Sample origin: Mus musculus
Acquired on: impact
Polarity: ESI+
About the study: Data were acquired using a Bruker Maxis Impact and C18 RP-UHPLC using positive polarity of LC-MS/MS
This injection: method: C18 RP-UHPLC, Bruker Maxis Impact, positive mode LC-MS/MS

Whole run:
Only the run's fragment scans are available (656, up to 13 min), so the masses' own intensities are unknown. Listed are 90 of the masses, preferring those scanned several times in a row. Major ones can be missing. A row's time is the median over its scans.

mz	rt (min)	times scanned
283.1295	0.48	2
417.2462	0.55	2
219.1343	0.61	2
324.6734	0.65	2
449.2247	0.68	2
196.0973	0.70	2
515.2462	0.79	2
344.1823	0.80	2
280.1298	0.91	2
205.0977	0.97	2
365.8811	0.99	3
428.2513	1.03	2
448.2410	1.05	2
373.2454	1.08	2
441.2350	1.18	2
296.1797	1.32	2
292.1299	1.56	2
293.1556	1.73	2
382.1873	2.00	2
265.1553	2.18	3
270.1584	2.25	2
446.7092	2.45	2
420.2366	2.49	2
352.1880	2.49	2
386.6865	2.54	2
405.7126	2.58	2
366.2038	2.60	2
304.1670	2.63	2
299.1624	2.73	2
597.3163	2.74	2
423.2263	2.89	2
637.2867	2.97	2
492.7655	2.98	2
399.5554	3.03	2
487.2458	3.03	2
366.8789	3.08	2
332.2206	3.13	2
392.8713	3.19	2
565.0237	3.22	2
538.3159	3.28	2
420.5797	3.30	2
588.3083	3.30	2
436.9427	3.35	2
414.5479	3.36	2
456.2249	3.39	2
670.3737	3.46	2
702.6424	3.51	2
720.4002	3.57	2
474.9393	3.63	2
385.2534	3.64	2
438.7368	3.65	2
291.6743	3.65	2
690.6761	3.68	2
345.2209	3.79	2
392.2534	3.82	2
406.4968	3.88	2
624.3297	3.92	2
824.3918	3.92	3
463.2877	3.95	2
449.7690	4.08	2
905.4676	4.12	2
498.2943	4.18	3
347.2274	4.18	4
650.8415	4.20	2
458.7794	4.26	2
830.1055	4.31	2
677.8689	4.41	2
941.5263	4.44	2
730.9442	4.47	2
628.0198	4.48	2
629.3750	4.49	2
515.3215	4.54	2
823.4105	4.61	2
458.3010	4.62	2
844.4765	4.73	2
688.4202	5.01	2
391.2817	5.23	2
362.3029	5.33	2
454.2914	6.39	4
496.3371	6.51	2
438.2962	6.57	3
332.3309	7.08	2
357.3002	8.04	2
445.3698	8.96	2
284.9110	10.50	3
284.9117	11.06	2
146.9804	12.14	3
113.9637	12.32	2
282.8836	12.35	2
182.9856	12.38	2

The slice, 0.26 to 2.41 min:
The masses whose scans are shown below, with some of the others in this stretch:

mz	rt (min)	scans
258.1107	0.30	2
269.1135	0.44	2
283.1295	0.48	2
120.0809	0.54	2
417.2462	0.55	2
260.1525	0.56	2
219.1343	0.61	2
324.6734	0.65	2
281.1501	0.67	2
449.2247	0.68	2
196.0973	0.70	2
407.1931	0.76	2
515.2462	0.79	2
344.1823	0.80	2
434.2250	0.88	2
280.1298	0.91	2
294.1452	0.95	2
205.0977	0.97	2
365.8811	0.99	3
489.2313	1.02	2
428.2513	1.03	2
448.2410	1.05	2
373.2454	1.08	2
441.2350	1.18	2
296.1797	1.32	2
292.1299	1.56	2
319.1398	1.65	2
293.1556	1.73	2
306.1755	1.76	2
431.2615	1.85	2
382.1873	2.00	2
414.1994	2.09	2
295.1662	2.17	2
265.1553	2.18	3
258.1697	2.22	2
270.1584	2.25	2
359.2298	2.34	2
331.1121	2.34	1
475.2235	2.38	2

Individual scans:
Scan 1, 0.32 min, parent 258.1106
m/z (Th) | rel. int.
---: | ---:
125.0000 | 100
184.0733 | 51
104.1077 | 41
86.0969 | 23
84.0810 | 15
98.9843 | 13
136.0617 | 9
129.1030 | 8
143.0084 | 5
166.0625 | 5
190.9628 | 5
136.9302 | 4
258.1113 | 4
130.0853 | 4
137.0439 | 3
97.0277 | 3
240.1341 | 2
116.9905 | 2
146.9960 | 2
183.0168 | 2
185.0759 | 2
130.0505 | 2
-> The ion is C8H21NO6P+. Likely class: Glycerophospholipids.
Assigned peaks: 258.1113 = C8H21NO6P+ (precursor); 184.0733 = C5H15NO4P+; 166.0625 = C5H13NO3P+; 143.0084 = C2H8O5P+; 125.0000 = C2H6O4P+; 104.1077 = C5H14NO+; 98.9843 = H4O4P+; 86.0969 = C5H12N+; 84.0810 = C5H10N+

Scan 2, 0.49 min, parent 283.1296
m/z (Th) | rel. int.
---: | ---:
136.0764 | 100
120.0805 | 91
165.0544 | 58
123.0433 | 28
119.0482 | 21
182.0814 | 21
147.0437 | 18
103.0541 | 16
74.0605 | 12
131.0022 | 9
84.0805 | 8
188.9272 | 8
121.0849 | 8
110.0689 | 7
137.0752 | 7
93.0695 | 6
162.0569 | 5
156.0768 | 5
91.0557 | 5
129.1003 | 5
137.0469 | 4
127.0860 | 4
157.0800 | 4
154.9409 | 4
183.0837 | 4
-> Likely formula C13H18N2O5 ([M+H]+, ion C13H19N2O5+). Likely class: Carboxylic acids and derivatives.
Assigned peaks: 182.0814 = C9H12NO3+; 165.0544 = C9H9O3+; 147.0437 = C9H7O2+; 136.0764 = C8H10NO+; 127.0860 = C6H11N2O+; 123.0433 = C7H7O2+; 119.0482 = C8H7O+; 103.0541 = C8H7+; 93.0695 = C7H9+; 91.0557 = C7H7+; 84.0805 = C5H10N+; 74.0605 = C3H8NO+
Structure candidates for C13H18N2O5 [M+H]+, most likely first: Thr-Tyr, CC(O)C(N)C(=O)NC(Cc1ccc(O)cc1)C(=O)O, p=0.11; other, p=0.89

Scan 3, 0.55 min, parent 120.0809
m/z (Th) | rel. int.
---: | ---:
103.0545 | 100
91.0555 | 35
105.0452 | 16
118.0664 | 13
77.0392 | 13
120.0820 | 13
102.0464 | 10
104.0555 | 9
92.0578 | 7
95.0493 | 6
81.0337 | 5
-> The ion is C8H10N+.
Assigned peaks: 103.0545 = C8H7+; 91.0555 = C7H7+; 77.0392 = C6H5+

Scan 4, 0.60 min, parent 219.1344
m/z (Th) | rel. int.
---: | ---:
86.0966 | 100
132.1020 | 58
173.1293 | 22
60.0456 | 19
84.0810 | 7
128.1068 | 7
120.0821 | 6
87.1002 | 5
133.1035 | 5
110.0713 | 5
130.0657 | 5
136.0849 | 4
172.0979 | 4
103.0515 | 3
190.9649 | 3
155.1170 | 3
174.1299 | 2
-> Likely formula C9H18N2O4 ([M+H]+, ion C9H19N2O4+). Likely class: Carboxylic acids and derivatives.
Assigned peaks: 173.1293 = C8H17N2O2+; 132.1020 = C6H14NO2+; 130.0657 = C9H8N+; 128.1068 = C7H14NO+; 86.0966 = C5H12N+; 84.0810 = C5H10N+; 60.0456 = C2H6NO+

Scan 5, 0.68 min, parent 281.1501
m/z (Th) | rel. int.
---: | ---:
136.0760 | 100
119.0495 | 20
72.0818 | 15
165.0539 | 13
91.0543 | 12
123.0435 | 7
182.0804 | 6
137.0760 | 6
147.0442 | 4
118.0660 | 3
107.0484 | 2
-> Likely formula C14H20N2O4 ([M+H]+, ion C14H21N2O4+). Likely class: Carboxylic acids and derivatives.
Assigned peaks: 182.0804 = C9H12NO3+; 165.0539 = C9H9O3+; 147.0442 = C9H7O2+; 136.0760 = C8H10NO+; 123.0435 = C7H7O2+; 119.0495 = C8H7O+; 91.0543 = C7H7+; 72.0818 = C4H10N+
Structure candidates for C14H20N2O4 [M+H]+, most likely first: CCCC(N)C(=O)NC(Cc1ccc(O)cc1)C(=O)O, p=0.11; Tyrosyl-Valine, CC(C)C(NC(=O)C(N)Cc1ccc(O)cc1)C(=O)O, p=0.05; CCC(CN)C(=O)NC(Cc1ccc(O)cc1)C(=O)O, p=0.03; other, p=0.81

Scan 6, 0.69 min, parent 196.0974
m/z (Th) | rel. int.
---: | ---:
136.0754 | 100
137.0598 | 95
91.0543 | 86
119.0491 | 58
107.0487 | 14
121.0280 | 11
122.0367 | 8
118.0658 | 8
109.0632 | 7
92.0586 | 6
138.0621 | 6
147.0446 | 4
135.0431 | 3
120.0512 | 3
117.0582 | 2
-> [M+H]+ of C10H13NO3, probably Tyrosine methyl ester, COC(=O)C(N)Cc1ccc(O)cc1. Likely class: Carboxylic acids and derivatives.
Assigned peaks: 137.0598 = C8H9O2+; 136.0754 = C8H10NO+ tyrosine immonium; 121.0280 = C7H5O2+; 119.0491 = C8H7O+; 118.0658 = C8H8N+; 109.0632 = C7H9O+ from *Cc1ccc(O)cc1; 107.0487 = C7H7O+ hydroxybenzyl; 91.0543 = C7H7+ benzyl/tropylium
Structure candidates for C10H13NO3 [M+H]+, most likely first: Tyrosine methyl ester, COC(=O)C(N)Cc1ccc(O)cc1, p=0.81; other, p=0.19

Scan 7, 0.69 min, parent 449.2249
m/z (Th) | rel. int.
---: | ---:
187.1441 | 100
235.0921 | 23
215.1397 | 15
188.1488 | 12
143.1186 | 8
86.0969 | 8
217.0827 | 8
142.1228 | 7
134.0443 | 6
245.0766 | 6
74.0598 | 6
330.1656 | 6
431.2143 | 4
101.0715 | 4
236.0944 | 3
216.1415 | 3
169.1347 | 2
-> Likely formula C18H32N4O9 ([M+H]+, ion C18H33N4O9+). Likely class: Polypeptides.
Assigned peaks: 431.2143 = C18H31N4O8+; 330.1656 = C14H24N3O6+; 245.0766 = C9H13N2O6+; 235.0921 = C8H15N2O6+; 217.0827 = C8H13N2O5+; 215.1397 = C10H19N2O3+; 187.1441 = C9H19N2O2+; 143.1186 = C7H15N2O+; 142.1228 = C8H16NO+; 134.0443 = C4H8NO4+; 101.0715 = C4H9N2O+; 86.0969 = C5H12N+; 74.0598 = C3H8NO+
Structure candidates for C18H32N4O9 [M+H]+, most likely first: CC(C)CC(NC(=O)C(N)C(C)O)C(=O)NC(C(=O)NC(CC(=O)O)C(=O)O)C(C)O (in silico), p=0.11; CCC(C)C(NC(=O)C(N)C(C)O)C(=O)NC(C(=O)NC(CC(=O)O)C(=O)O)C(C)O (in silico), p=0.07; other, p=0.82

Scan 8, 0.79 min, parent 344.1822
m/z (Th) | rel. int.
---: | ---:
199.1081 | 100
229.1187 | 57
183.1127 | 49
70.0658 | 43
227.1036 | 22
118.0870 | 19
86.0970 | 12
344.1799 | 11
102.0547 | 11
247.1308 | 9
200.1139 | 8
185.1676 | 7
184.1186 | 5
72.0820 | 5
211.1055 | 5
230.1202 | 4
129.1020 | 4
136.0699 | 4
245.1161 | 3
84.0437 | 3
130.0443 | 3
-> Likely formula C15H25N3O6 ([M+H]+, ion C15H26N3O6+).
Assigned peaks: 344.1799 = C15H26N3O6+ (precursor); 229.1187 = C10H17N2O4+; 227.1036 = C10H15N2O4+; 211.1055 = C10H15N2O3+; 199.1081 = C9H15N2O3+; 183.1127 = C9H15N2O2+; 136.0699 = C3H10N3O3+; 118.0870 = C5H12NO2+; 102.0547 = C4H8NO2+; 86.0970 = C5H12N+; 72.0820 = C4H10N+; 70.0658 = C4H8N+
Structure candidates for C15H25N3O6 [M+H]+, most likely first: Pro-Glu-Val, CC(C)C(NC(=O)C(CCC(=O)O)NC(=O)C1CCCN1)C(=O)O, p=0.20; other, p=0.80

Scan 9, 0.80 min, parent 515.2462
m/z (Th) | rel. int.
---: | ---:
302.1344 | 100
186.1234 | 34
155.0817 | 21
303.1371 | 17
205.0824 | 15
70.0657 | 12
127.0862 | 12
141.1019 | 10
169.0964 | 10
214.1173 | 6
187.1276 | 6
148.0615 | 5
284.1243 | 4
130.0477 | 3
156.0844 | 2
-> Likely formula C21H34N6O9 ([M+H]+, ion C21H35N6O9+).
Assigned peaks: 214.1173 = C9H16N3O3+; 186.1234 = C8H16N3O2+; 169.0964 = C8H13N2O2+; 155.0817 = C7H11N2O2+; 141.1019 = C7H13N2O+; 127.0862 = C6H11N2O+; 70.0657 = C4H8N+
Structure candidates for C21H34N6O9 [M+H]+, most likely first: CC(C)C(NC(=O)C(N)CC(N)=O)C(=O)N1CCCC1C(=O)NCC(=O)NC(CCC(=O)O)C(=O)O (in silico), p=0.21; other, p=0.79

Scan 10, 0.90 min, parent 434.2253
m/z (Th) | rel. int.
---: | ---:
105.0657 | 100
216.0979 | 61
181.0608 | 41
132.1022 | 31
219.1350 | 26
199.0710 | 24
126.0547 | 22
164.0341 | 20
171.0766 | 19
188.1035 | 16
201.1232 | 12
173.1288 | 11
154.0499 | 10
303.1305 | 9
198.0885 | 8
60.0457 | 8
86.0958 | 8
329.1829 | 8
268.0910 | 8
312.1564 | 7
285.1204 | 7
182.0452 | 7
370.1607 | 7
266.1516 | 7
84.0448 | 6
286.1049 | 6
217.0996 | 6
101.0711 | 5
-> Likely formula C17H31N5O8 ([M+H]+, ion C17H32N5O8+). Likely class: Polypeptides.
Assigned peaks: 370.1607 = C16H24N3O7+; 329.1829 = C14H25N4O5+; 312.1564 = C14H22N3O5+; 268.0910 = C6H14N5O7+; 216.0979 = C8H14N3O4+; 201.1232 = C9H17N2O3+; 199.0710 = C8H11N2O4+; 188.1035 = C7H14N3O3+; 181.0608 = C8H9N2O3+; 173.1288 = C8H17N2O2+; 171.0766 = C7H11N2O3+; 164.0341 = C8H6NO3+; 154.0499 = C7H8NO3+; 132.1022 = C6H14NO2+; 126.0547 = C6H8NO2+; 105.0657 = C3H9N2O2+; 101.0711 = C4H9N2O+; 86.0958 = C5H12N+; 84.0448 = C4H6NO+; 60.0457 = C2H6NO+
Structure candidates for C17H31N5O8 [M+H]+, most likely first: CC(C)CC(NC(=O)C(CO)NC(=O)C(CCC(N)=O)NC(=O)C(N)CO)C(=O)O (in silico), p=0.15; other, p=0.85

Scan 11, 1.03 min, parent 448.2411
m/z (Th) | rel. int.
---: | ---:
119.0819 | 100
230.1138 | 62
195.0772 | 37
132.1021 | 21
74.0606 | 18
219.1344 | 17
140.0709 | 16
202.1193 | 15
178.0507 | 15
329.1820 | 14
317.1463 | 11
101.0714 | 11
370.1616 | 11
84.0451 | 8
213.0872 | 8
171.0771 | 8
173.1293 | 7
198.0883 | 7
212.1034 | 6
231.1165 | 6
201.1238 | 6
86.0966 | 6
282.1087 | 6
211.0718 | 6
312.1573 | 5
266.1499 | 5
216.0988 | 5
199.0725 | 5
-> Likely formula C18H33N5O8 ([M+H]+, ion C18H34N5O8+).
Assigned peaks: 370.1616 = C16H24N3O7+; 329.1820 = C14H25N4O5+; 266.1499 = C13H20N3O3+; 230.1138 = C9H16N3O4+; 219.1344 = C9H19N2O4+; 213.0872 = C9H13N2O4+; 212.1034 = C9H14N3O3+; 211.0718 = C9H11N2O4+; 202.1193 = C8H16N3O3+; 201.1238 = C9H17N2O3+; 199.0725 = C8H11N2O4+; 195.0772 = C9H11N2O3+; 178.0507 = C9H8NO3+; 173.1293 = C8H17N2O2+; 171.0771 = C7H11N2O3+; 140.0709 = C7H10NO2+; 132.1021 = C6H14NO2+; 119.0819 = C4H11N2O2+; 101.0714 = C4H9N2O+; 86.0966 = C5H12N+; 84.0451 = C4H6NO+; 74.0606 = C3H8NO+
Structure candidates for C18H33N5O8 [M+H]+, most likely first: CC(C)CC(NC(=O)C(CO)NC(=O)C(CCC(N)=O)NC(=O)C(N)C(C)O)C(=O)O (in silico), p=0.15; CCC(C)C(NC(=O)C(CO)NC(=O)C(CCC(N)=O)NC(=O)C(N)C(C)O)C(=O)O (in silico), p=0.05; other, p=0.80

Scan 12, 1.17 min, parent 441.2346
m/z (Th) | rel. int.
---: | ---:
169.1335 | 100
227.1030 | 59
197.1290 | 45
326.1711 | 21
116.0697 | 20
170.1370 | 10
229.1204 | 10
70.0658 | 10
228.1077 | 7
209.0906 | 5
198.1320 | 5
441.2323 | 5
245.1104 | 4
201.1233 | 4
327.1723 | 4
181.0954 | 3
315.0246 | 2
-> Likely formula C20H32N4O7 ([M+H]+, ion C20H33N4O7+). Likely class: Polypeptides.
Assigned peaks: 441.2323 = C20H33N4O7+ (precursor); 326.1711 = C15H24N3O5+; 227.1030 = C10H15N2O4+; 209.0906 = C10H13N2O3+; 197.1290 = C10H17N2O2+; 169.1335 = C9H17N2O+; 116.0697 = C5H10NO2+; 70.0658 = C4H8N+
Structure candidates for C20H32N4O7 [M+H]+, most likely first: CC(C)C(NC(=O)C1CCCN1)C(=O)NC(CCC(=O)O)C(=O)N1CCCC1C(=O)O (in silico), p=0.22; other, p=0.78

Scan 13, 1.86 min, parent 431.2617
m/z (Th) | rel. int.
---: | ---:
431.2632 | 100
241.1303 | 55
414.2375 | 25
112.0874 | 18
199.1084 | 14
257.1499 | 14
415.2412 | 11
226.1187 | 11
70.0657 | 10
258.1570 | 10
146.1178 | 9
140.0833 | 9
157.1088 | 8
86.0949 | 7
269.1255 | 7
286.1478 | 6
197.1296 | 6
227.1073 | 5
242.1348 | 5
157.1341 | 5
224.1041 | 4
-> Likely formula C18H34N6O6 ([M+H]+, ion C18H35N6O6+). Likely class: Polypeptides.
Assigned peaks: 431.2632 = C18H35N6O6+ (precursor); 414.2375 = C18H32N5O6+; 286.1478 = C11H20N5O4+; 257.1499 = C12H21N2O4+; 226.1187 = C10H16N3O3+; 199.1084 = C9H15N2O3+; 197.1296 = C10H17N2O2+; 157.1341 = C8H17N2O+; 157.1088 = C6H13N4O+; 146.1178 = C7H16NO2+; 112.0874 = C5H10N3+; 86.0949 = C5H12N+; 70.0657 = C4H8N+

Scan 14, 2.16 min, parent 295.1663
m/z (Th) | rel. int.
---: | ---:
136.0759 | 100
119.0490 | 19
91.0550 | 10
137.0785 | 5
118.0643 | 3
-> H-Tyr-Leu-OH, CC(C)CC(NC(=O)C(N)Cc1ccc(O)cc1)C(=O)O or a close isomer (C15H22N2O4, [M+H]+). Likely class: Carboxylic acids and derivatives.
Assigned peaks: 136.0759 = C8H10NO+; 119.0490 = C8H7O+; 91.0550 = C7H7+
Structure candidates for C15H22N2O4 [M+H]+, most likely first: H-Tyr-Leu-OH, CC(C)CC(NC(=O)C(N)Cc1ccc(O)cc1)C(=O)O, p=0.41; H-Tyr-Ile-OH, CCC(C)C(NC(=O)C(N)Cc1ccc(O)cc1)C(=O)O, p=0.09; other, p=0.50

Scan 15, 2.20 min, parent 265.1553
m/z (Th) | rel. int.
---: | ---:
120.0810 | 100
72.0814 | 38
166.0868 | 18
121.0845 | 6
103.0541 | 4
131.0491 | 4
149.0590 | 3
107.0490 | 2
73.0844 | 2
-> Likely formula C14H20N2O3 ([M+H]+, ion C14H21N2O3+). Likely class: Carboxylic acids and derivatives.
Assigned peaks: 166.0868 = C9H12NO2+; 103.0541 = C8H7+; 72.0814 = C4H10N+
Structure candidates for C14H20N2O3 [M+H]+, most likely first: Valylphenylalanine, CC(C)C(N)C(=O)NC(Cc1ccccc1)C(=O)O, p=0.10; other, p=0.90

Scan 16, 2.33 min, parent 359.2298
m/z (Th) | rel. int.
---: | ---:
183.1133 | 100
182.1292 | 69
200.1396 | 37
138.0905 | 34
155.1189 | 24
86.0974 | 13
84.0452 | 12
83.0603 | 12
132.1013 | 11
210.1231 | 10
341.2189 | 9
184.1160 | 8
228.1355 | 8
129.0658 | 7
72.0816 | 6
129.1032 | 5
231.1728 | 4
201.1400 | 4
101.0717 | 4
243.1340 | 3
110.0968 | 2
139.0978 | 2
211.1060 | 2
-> Tentatively Gln-Val-Leu, CC(C)CC(NC(=O)C(NC(=O)C(N)CCC(N)=O)C(C)C)C(=O)O or a related isomer (C16H30N4O5, [M+H]+). Likely class: Carboxylic acids and derivatives.
Assigned peaks: 341.2189 = C16H29N4O4+; 210.1231 = C10H16N3O2+; 200.1396 = C9H18N3O2+; 183.1133 = C9H15N2O2+; 182.1292 = C9H16N3O+; 155.1189 = C8H15N2O+; 138.0905 = C8H12NO+; 132.1013 = C6H14NO2+; 129.0658 = C5H9N2O2+; 86.0974 = C5H12N+; 84.0452 = C4H6NO+; 83.0603 = C4H7N2+; 72.0816 = C4H10N+
Structure candidates for C16H30N4O5 [M+H]+, most likely first: Gln-Val-Leu, CC(C)CC(NC(=O)C(NC(=O)C(N)CCC(N)=O)C(C)C)C(=O)O, p=0.37; Gln-Val-Ile, CCC(C)C(NC(=O)C(NC(=O)C(N)CCC(N)=O)C(C)C)C(=O)O, p=0.11; other, p=0.52

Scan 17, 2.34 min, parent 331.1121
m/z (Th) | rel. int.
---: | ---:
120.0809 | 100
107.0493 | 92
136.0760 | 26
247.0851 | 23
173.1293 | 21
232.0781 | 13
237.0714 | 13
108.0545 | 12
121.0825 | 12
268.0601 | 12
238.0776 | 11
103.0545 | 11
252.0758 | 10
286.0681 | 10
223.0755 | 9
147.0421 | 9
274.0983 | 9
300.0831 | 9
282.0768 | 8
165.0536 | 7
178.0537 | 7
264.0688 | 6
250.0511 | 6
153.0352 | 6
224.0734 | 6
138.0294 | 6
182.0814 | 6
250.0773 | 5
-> Likely formula C17H18N2O3S ([M+H]+, ion C17H19N2O3S+).
Assigned peaks: 264.0688 = C13H14NO3S+; 250.0511 = C12H12NO3S+; 247.0851 = C16H11N2O+; 232.0781 = C13H14NOS+; 224.0734 = C11H14NO2S+; 223.0755 = C15H11O2+; 182.0814 = C9H12NO3+; 178.0537 = C6H12NO3S+; 165.0536 = C9H9O3+; 153.0352 = C8H9OS+; 147.0421 = C9H7O2+; 136.0760 = C8H10NO+; 107.0493 = C7H7O+; 103.0545 = C8H7+

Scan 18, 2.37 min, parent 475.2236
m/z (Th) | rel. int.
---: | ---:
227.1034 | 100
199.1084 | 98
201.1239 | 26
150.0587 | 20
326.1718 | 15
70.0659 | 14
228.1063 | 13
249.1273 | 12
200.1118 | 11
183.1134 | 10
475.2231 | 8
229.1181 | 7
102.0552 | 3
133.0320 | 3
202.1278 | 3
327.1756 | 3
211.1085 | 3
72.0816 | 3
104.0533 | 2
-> Likely formula C20H34N4O7S ([M+H]+, ion C20H35N4O7S+). Likely class: Polypeptides.
Assigned peaks: 475.2231 = C20H35N4O7S+ (precursor); 229.1181 = C10H17N2O4+; 201.1239 = C9H17N2O3+; 199.1084 = C9H15N2O3+; 183.1134 = C9H15N2O2+; 150.0587 = C5H12NO2S+; 70.0659 = C4H8N+
Structure candidates for C20H34N4O7S [M+H]+, most likely first: CSCCC(NC(=O)C(NC(=O)C(CCC(=O)O)NC(=O)C1CCCN1)C(C)C)C(=O)O (in silico), p=0.23; other, p=0.77

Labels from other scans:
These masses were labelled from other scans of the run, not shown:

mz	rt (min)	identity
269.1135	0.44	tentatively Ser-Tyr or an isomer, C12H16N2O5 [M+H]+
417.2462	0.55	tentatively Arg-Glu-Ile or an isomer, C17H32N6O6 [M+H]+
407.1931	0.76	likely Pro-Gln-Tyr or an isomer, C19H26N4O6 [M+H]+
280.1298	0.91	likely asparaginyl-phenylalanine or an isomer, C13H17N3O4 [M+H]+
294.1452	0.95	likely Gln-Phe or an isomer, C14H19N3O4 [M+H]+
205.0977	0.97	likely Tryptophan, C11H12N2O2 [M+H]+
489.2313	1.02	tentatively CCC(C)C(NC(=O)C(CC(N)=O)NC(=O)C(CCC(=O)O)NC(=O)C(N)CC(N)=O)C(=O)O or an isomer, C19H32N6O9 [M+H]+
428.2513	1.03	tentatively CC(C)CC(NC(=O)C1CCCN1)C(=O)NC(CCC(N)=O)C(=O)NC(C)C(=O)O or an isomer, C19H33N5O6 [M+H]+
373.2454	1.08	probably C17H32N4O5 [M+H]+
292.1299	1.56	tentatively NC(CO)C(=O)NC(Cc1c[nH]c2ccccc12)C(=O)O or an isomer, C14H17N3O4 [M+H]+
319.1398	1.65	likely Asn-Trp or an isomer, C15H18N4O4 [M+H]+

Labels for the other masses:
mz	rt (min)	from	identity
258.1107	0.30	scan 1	C8H21NO6P+
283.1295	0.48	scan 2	probably C13H18N2O5 [M+H]+
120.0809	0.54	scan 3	C8H10N+
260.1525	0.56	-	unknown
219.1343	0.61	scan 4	probably C9H18N2O4 [M+H]+
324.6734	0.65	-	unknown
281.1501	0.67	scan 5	probably C14H20N2O4 [M+H]+
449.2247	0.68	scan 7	probably C18H32N4O9 [M+H]+
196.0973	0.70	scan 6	likely Tyrosine methyl ester, C10H13NO3 [M+H]+
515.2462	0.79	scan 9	probably C21H34N6O9 [M+H]+
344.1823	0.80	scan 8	probably C15H25N3O6 [M+H]+
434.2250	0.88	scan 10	probably C17H31N5O8 [M+H]+
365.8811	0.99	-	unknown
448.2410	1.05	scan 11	probably C18H33N5O8 [M+H]+
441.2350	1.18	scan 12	probably C20H32N4O7 [M+H]+
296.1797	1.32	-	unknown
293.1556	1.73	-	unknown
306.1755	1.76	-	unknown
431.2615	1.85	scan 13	probably C18H34N6O6 [M+H]+
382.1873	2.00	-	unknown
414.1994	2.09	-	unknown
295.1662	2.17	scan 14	H-Tyr-Leu-OH or an isomer, C15H22N2O4 [M+H]+
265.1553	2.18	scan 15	probably C14H20N2O3 [M+H]+
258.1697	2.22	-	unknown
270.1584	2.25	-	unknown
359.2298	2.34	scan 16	tentatively Gln-Val-Leu or an isomer, C16H30N4O5 [M+H]+
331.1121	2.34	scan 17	probably C17H18N2O3S [M+H]+
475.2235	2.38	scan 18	probably C20H34N4O7S [M+H]+